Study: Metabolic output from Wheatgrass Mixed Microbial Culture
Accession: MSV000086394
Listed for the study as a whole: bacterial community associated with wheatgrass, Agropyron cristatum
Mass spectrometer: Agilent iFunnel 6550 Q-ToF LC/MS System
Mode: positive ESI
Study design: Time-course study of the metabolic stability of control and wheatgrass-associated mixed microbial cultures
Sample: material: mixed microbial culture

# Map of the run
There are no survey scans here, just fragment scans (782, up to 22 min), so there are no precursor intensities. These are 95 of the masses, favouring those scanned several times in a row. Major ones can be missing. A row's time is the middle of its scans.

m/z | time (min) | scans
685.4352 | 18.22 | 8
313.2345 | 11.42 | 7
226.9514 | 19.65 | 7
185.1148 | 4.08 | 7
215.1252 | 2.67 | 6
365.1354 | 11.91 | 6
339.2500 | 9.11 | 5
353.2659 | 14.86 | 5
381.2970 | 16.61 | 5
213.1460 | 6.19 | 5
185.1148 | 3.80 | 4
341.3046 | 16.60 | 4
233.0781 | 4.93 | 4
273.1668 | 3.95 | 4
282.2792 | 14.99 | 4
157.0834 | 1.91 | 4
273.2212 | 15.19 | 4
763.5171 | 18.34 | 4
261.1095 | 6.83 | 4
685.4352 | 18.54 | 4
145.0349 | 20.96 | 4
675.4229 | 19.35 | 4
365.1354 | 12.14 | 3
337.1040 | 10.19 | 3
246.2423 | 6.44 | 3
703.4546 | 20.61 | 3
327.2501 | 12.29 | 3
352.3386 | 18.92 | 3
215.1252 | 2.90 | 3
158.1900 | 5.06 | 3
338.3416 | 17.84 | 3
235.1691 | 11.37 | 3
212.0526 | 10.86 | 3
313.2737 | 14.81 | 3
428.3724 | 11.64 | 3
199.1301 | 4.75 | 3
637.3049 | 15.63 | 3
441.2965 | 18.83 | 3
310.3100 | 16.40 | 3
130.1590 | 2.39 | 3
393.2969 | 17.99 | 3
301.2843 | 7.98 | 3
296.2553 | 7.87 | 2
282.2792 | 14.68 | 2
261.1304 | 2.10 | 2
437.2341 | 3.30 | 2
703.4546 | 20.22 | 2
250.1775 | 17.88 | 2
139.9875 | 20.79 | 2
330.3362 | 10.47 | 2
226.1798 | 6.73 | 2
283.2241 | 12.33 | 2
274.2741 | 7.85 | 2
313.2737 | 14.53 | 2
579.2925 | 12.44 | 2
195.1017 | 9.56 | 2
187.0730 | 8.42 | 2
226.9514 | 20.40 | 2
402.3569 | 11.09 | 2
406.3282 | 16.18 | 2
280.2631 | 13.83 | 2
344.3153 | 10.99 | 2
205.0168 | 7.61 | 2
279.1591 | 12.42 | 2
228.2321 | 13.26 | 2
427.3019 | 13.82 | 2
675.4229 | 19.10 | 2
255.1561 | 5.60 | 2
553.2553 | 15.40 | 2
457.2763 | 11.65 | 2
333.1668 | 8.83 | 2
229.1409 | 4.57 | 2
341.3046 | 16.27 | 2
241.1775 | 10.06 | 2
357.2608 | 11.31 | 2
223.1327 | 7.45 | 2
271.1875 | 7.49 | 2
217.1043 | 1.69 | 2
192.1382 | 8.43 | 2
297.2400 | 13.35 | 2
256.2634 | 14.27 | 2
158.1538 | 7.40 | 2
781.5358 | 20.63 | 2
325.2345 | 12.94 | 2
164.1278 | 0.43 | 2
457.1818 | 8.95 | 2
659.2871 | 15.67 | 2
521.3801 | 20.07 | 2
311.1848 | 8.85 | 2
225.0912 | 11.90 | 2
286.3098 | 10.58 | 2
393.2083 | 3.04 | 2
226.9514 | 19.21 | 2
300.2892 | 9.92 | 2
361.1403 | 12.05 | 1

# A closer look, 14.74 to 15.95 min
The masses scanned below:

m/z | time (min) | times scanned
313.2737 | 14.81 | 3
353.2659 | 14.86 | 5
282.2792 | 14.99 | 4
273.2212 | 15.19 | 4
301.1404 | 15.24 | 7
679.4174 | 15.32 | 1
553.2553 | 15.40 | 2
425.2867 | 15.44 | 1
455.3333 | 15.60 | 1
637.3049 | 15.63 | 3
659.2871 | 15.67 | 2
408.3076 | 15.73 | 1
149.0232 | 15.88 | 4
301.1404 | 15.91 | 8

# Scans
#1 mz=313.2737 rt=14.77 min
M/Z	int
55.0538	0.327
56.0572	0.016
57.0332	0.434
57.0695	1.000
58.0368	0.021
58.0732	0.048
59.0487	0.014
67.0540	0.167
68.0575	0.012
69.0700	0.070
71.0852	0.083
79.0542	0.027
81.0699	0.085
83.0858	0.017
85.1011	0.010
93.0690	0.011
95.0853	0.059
Composition C19H37O3+; not identified further.
Fragment ions: 55.0538 C4H7+; 57.0332 C3H5O+; 57.0695 C4H9+; 67.0540 C5H7+; 69.0700 C5H9+; 71.0852 C5H11+; 81.0699 C6H9+; 95.0853 C7H11+

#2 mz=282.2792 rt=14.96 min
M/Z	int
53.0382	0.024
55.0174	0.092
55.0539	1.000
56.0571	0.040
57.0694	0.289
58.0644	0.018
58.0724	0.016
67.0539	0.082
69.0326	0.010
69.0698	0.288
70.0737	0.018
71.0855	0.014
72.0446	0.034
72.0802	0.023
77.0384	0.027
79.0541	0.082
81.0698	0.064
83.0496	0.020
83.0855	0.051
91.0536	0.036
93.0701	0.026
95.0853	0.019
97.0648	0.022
Composition C18H36NO+; not identified further. Class: Fatty Acyls.
Fragment ions: 55.0174 C3H3O+; 55.0539 C4H7+; 57.0694 C4H9+; 67.0539 C5H7+; 69.0698 C5H9+; 79.0541 C6H7+; 81.0698 C6H9+; 83.0855 C6H11+

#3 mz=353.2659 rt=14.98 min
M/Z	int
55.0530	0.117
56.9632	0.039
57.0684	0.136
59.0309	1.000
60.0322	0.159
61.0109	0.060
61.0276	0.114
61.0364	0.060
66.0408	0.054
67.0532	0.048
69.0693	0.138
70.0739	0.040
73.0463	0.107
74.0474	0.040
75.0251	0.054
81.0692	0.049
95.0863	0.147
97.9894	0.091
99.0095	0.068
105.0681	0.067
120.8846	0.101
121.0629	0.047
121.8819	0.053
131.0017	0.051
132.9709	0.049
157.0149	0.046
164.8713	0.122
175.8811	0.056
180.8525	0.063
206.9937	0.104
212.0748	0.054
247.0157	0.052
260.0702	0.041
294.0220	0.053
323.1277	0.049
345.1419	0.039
Fragments with one fitting formula: 69.0693 C5H9+, 61.0276 C2H5O2+.

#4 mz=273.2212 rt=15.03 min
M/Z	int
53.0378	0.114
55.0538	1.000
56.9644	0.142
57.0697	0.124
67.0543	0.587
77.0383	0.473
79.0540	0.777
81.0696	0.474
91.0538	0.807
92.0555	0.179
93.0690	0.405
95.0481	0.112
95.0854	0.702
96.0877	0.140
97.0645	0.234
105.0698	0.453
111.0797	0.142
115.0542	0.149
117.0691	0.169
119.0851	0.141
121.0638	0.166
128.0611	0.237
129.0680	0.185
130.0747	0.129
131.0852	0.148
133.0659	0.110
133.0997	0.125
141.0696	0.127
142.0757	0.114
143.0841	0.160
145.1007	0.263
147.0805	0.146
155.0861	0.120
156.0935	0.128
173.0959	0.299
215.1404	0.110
Likely formula C19H28O ([M+H]+, ion C19H29O+).
Fragment ions: 53.0378 C4H5+; 55.0538 C4H7+; 57.0697 C4H9+; 67.0543 C5H7+; 77.0383 C6H5+; 79.0540 C6H7+; 81.0696 C6H9+; 91.0538 C7H7+; 93.0690 C7H9+; 95.0481 C6H7O+; 95.0854 C7H11+; 97.0645 C6H9O+; 105.0698 C8H9+; 111.0797 C7H11O+; 115.0542 C9H7+; 117.0691 C9H9+; 119.0851 C9H11+; 121.0638 C8H9O+; 128.0611 C10H8+•; 131.0852 C10H11+; 141.0696 C11H9+; 145.1007 C11H13+; 147.0805 C10H11O+; 156.0935 C12H12+•; 173.0959 C12H13O+

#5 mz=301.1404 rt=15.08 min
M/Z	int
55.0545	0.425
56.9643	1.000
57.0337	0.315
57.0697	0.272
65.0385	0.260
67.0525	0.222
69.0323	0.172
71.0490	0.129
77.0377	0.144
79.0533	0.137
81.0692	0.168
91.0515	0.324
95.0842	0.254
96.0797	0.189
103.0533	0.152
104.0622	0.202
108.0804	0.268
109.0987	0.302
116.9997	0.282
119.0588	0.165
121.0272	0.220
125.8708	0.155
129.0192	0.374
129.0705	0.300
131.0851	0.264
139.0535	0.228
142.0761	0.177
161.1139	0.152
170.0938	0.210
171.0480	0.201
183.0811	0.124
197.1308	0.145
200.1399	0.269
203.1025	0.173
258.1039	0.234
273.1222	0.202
Tentative composition C16H22NaO4+.

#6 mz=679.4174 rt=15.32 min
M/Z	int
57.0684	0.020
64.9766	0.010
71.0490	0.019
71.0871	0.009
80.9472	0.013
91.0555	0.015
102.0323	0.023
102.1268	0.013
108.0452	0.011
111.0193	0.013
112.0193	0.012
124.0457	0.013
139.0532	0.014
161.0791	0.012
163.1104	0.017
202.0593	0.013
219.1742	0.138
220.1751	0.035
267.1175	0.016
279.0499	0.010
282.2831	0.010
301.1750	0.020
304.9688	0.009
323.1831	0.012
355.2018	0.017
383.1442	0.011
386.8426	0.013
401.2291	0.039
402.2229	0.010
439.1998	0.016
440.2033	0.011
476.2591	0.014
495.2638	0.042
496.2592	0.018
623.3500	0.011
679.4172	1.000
Fragments with one fitting formula: 71.0490 C4H7O+.

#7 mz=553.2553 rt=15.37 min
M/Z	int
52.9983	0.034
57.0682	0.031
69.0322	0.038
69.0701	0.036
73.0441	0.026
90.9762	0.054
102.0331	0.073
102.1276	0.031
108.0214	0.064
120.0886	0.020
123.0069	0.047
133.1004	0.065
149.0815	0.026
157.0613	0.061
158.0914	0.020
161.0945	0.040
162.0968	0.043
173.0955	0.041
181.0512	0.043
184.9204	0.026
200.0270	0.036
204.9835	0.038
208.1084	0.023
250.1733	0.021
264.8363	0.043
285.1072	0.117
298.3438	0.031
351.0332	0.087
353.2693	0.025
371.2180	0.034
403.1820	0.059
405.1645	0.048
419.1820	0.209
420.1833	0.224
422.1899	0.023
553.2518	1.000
Fragments with one fitting formula: 158.0914 C6H12N3O2+, 133.1004 C10H13+, 102.1276 C6H16N+, 102.0331 C7H4N+, 69.0701 C5H9+.

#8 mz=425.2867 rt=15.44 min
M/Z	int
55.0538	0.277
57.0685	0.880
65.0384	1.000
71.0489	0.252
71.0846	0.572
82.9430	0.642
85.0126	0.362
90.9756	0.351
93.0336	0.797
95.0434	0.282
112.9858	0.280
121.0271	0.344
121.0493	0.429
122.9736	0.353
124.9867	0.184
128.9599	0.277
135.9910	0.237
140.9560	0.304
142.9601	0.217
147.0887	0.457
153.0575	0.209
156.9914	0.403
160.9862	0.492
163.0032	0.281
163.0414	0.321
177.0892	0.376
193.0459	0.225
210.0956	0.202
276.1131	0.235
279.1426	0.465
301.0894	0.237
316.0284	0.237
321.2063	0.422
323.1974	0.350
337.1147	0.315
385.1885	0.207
Fragments with one fitting formula: 93.0336 C6H5O+, 71.0489 C4H7O+, 65.0384 C5H5+, 55.0538 C4H7+.

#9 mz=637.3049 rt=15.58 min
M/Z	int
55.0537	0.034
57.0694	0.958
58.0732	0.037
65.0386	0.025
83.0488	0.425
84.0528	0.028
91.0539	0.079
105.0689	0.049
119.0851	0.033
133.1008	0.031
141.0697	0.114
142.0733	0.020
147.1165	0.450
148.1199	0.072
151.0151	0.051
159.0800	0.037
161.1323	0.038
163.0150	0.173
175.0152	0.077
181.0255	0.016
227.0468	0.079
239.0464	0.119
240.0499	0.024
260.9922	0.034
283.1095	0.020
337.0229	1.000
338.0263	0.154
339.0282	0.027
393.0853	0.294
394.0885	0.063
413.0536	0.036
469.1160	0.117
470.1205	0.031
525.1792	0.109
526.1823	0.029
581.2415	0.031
Tentative composition C33H51O8P2+.
Fragment ions: 57.0694 C4H9+; 83.0488 C5H7O+; 91.0539 C7H7+; 105.0689 C8H9+; 141.0697 C11H9+; 147.1165 C11H15+; 151.0151 C4H8O4P+; 163.0150 C5H8O4P+; 175.0152 C6H8O4P+; 227.0468 C10H12O4P+; 239.0464 C11H12O4P+; 337.0229 C11H15O8P2+; 393.0853 C15H23O8P2+; 469.1160 C21H27O8P2+; 525.1792 C25H35O8P2+
Chance of each structure for C33H50O8P2 [M+H]+: 49% CC(C)(C)c1ccc(OP2(=O)OCC3(CO2)COP(=O)(Oc2ccc(C(C)(C)C)cc2C(C)(C)C)OC3)c(C(C)(C)C)c1; 51% something else

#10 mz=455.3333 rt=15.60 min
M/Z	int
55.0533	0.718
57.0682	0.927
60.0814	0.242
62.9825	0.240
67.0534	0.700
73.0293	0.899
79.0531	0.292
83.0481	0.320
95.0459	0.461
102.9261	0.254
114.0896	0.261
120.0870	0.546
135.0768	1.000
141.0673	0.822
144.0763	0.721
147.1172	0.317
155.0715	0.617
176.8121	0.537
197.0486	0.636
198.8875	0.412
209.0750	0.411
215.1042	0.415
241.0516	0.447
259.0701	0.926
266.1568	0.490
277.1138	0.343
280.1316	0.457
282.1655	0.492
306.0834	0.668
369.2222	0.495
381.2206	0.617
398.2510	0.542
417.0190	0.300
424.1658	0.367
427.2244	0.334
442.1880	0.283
Fragments with one fitting formula: 147.1172 C11H15+, 144.0763 C5H10N3O2+, 67.0534 C5H7+, 60.0814 C3H10N+.

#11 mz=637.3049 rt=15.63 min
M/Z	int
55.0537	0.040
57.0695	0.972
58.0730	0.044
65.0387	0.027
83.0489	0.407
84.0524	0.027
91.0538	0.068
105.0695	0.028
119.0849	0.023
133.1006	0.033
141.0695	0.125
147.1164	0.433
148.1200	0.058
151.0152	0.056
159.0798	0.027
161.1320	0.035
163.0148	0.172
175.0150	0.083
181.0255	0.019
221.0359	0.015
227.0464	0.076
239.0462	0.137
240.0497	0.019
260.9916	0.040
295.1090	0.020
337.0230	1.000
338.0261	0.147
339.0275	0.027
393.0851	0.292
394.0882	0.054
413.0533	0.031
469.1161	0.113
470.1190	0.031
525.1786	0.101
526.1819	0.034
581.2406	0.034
Tentative composition C33H51O8P2+.
Fragment ions: 55.0537 C4H7+; 57.0695 C4H9+; 83.0489 C5H7O+; 91.0538 C7H7+; 141.0695 C11H9+; 147.1164 C11H15+; 151.0152 C4H8O4P+; 163.0148 C5H8O4P+; 175.0150 C6H8O4P+; 227.0464 C10H12O4P+; 239.0462 C11H12O4P+; 337.0230 C11H15O8P2+; 393.0851 C15H23O8P2+; 469.1161 C21H27O8P2+; 525.1786 C25H35O8P2+
Chance of each structure for C33H50O8P2 [M+H]+: 49% CC(C)(C)c1ccc(OP2(=O)OCC3(CO2)COP(=O)(Oc2ccc(C(C)(C)C)cc2C(C)(C)C)OC3)c(C(C)(C)C)c1; 51% something else

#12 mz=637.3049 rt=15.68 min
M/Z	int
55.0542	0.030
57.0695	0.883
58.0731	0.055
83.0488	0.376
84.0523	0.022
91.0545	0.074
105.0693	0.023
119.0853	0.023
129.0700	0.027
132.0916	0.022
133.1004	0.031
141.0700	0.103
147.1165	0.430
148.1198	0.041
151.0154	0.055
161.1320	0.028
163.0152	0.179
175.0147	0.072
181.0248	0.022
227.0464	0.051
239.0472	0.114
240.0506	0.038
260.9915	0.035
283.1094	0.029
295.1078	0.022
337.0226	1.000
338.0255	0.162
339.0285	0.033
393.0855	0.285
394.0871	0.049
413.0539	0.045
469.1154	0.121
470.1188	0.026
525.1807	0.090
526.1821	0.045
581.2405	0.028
Tentative composition C33H51O8P2+.
Fragment ions: 57.0695 C4H9+; 83.0488 C5H7O+; 91.0545 C7H7+; 141.0700 C11H9+; 147.1165 C11H15+; 151.0154 C4H8O4P+; 163.0152 C5H8O4P+; 175.0147 C6H8O4P+; 227.0464 C10H12O4P+; 239.0472 C11H12O4P+; 337.0226 C11H15O8P2+; 393.0855 C15H23O8P2+; 413.0539 C17H19O8P2+; 469.1154 C21H27O8P2+; 525.1807 C25H35O8P2+
Chance of each structure for C33H50O8P2 [M+H]+: 49% CC(C)(C)c1ccc(OP2(=O)OCC3(CO2)COP(=O)(Oc2ccc(C(C)(C)C)cc2C(C)(C)C)OC3)c(C(C)(C)C)c1; 51% something else

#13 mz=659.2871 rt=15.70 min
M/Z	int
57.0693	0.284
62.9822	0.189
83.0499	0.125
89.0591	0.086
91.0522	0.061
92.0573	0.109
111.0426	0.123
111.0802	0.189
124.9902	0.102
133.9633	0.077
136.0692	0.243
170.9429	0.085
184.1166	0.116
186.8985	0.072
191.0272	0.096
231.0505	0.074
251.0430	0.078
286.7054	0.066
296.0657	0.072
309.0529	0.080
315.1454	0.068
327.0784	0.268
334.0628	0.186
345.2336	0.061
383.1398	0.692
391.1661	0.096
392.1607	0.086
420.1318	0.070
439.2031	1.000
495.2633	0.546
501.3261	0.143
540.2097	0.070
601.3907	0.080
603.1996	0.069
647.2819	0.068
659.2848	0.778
Fragments with one fitting formula: 111.0802 C7H11O+, 89.0591 C4H9O2+, 57.0693 C4H9+.

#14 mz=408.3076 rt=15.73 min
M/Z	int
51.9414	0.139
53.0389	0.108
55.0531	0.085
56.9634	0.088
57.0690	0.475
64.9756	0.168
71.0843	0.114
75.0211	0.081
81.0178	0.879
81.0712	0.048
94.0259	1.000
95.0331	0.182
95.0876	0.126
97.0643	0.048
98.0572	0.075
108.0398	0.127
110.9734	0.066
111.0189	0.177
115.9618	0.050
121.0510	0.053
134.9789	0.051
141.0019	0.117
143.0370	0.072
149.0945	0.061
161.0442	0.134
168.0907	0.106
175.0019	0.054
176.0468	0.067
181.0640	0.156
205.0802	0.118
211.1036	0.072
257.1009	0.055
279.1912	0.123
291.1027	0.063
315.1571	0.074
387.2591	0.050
Fragments with one fitting formula: 111.0189 C4H3N2O2+, 53.0389 C4H5+.

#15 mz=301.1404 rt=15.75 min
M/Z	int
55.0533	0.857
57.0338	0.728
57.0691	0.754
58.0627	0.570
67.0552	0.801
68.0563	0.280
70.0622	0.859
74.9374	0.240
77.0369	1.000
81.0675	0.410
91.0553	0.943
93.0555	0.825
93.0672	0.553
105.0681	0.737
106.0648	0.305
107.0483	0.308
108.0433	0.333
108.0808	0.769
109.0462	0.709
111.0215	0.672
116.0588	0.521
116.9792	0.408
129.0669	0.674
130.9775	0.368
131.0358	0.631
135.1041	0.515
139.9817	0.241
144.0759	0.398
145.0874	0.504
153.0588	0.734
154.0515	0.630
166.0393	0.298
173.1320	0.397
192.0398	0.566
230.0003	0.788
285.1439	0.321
Tentative composition C16H22NaO4+.

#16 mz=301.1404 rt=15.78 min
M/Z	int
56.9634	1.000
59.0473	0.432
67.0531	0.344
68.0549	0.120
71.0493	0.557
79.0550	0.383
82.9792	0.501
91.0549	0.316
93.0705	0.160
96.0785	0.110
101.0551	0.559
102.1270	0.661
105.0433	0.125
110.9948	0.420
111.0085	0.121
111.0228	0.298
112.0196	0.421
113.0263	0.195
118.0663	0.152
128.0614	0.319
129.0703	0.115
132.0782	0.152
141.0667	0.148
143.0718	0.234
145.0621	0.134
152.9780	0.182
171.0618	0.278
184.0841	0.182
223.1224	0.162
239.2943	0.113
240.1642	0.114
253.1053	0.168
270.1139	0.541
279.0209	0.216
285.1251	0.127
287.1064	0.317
Tentative composition C16H22NaO4+. This scan alone may not settle the call. Much of the strong signal is not assigned to this ion.

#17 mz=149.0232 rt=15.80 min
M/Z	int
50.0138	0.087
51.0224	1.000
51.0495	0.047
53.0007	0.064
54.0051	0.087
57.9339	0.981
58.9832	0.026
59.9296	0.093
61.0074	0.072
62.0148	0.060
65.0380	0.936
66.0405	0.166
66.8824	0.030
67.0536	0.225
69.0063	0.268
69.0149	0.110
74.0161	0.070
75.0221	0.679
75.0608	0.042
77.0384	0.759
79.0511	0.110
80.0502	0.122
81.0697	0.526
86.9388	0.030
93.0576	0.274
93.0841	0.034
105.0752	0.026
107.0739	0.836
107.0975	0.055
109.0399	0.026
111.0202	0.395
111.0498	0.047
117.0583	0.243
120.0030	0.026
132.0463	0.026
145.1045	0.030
Composition C8H5O3+; not identified further. Much of the strong signal is not assigned to this ion.

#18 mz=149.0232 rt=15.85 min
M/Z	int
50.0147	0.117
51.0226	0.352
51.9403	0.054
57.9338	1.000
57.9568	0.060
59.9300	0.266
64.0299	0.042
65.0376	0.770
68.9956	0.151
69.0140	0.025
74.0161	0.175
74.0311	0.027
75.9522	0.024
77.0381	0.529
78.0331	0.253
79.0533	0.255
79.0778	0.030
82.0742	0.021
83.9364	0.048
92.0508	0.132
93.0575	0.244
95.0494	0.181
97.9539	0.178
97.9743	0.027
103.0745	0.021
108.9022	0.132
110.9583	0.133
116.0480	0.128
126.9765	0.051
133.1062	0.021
Composition C8H5O3+; not identified further. Much of the strong signal is not assigned to this ion.

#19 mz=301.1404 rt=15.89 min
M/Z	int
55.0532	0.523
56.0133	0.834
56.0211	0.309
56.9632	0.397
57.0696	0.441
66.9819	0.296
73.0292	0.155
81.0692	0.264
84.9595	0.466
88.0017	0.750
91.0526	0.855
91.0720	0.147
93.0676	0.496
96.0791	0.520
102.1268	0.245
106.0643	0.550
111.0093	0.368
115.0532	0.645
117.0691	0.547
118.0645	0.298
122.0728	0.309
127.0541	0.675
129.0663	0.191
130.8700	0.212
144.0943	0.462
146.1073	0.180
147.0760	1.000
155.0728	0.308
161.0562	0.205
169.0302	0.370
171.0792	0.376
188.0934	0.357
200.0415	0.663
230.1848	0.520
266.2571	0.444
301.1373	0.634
Fragments with one fitting formula: 147.0760 C5H11N2O3+, 118.0645 C8H8N+, 117.0691 C9H9+, 106.0643 C7H8N+, 102.1268 C6H16N+, 81.0692 C6H9+, 57.0696 C4H9+, 56.0133 C2H2NO+.

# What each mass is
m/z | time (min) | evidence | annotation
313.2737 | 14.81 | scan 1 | C19H37O3+
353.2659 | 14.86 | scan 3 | unknown
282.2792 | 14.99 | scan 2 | C18H36NO+
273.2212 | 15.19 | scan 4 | probably C19H28O [M+H]+
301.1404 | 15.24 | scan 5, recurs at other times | tentatively C16H22NaO4+ (perhaps background, or a peak's tail)
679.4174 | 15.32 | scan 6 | unknown
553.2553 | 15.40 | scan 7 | unknown
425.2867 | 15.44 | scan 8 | unknown
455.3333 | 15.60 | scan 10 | unknown
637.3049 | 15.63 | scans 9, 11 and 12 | tentatively C33H51O8P2+
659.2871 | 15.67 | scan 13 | unknown
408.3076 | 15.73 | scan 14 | unknown
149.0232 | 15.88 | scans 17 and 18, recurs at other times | probably C8H5O3+ (the spectrum may be mixed) (perhaps background, or a peak's tail)
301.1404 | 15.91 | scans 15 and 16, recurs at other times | tentatively C16H22NaO4+ (perhaps background, or a peak's tail)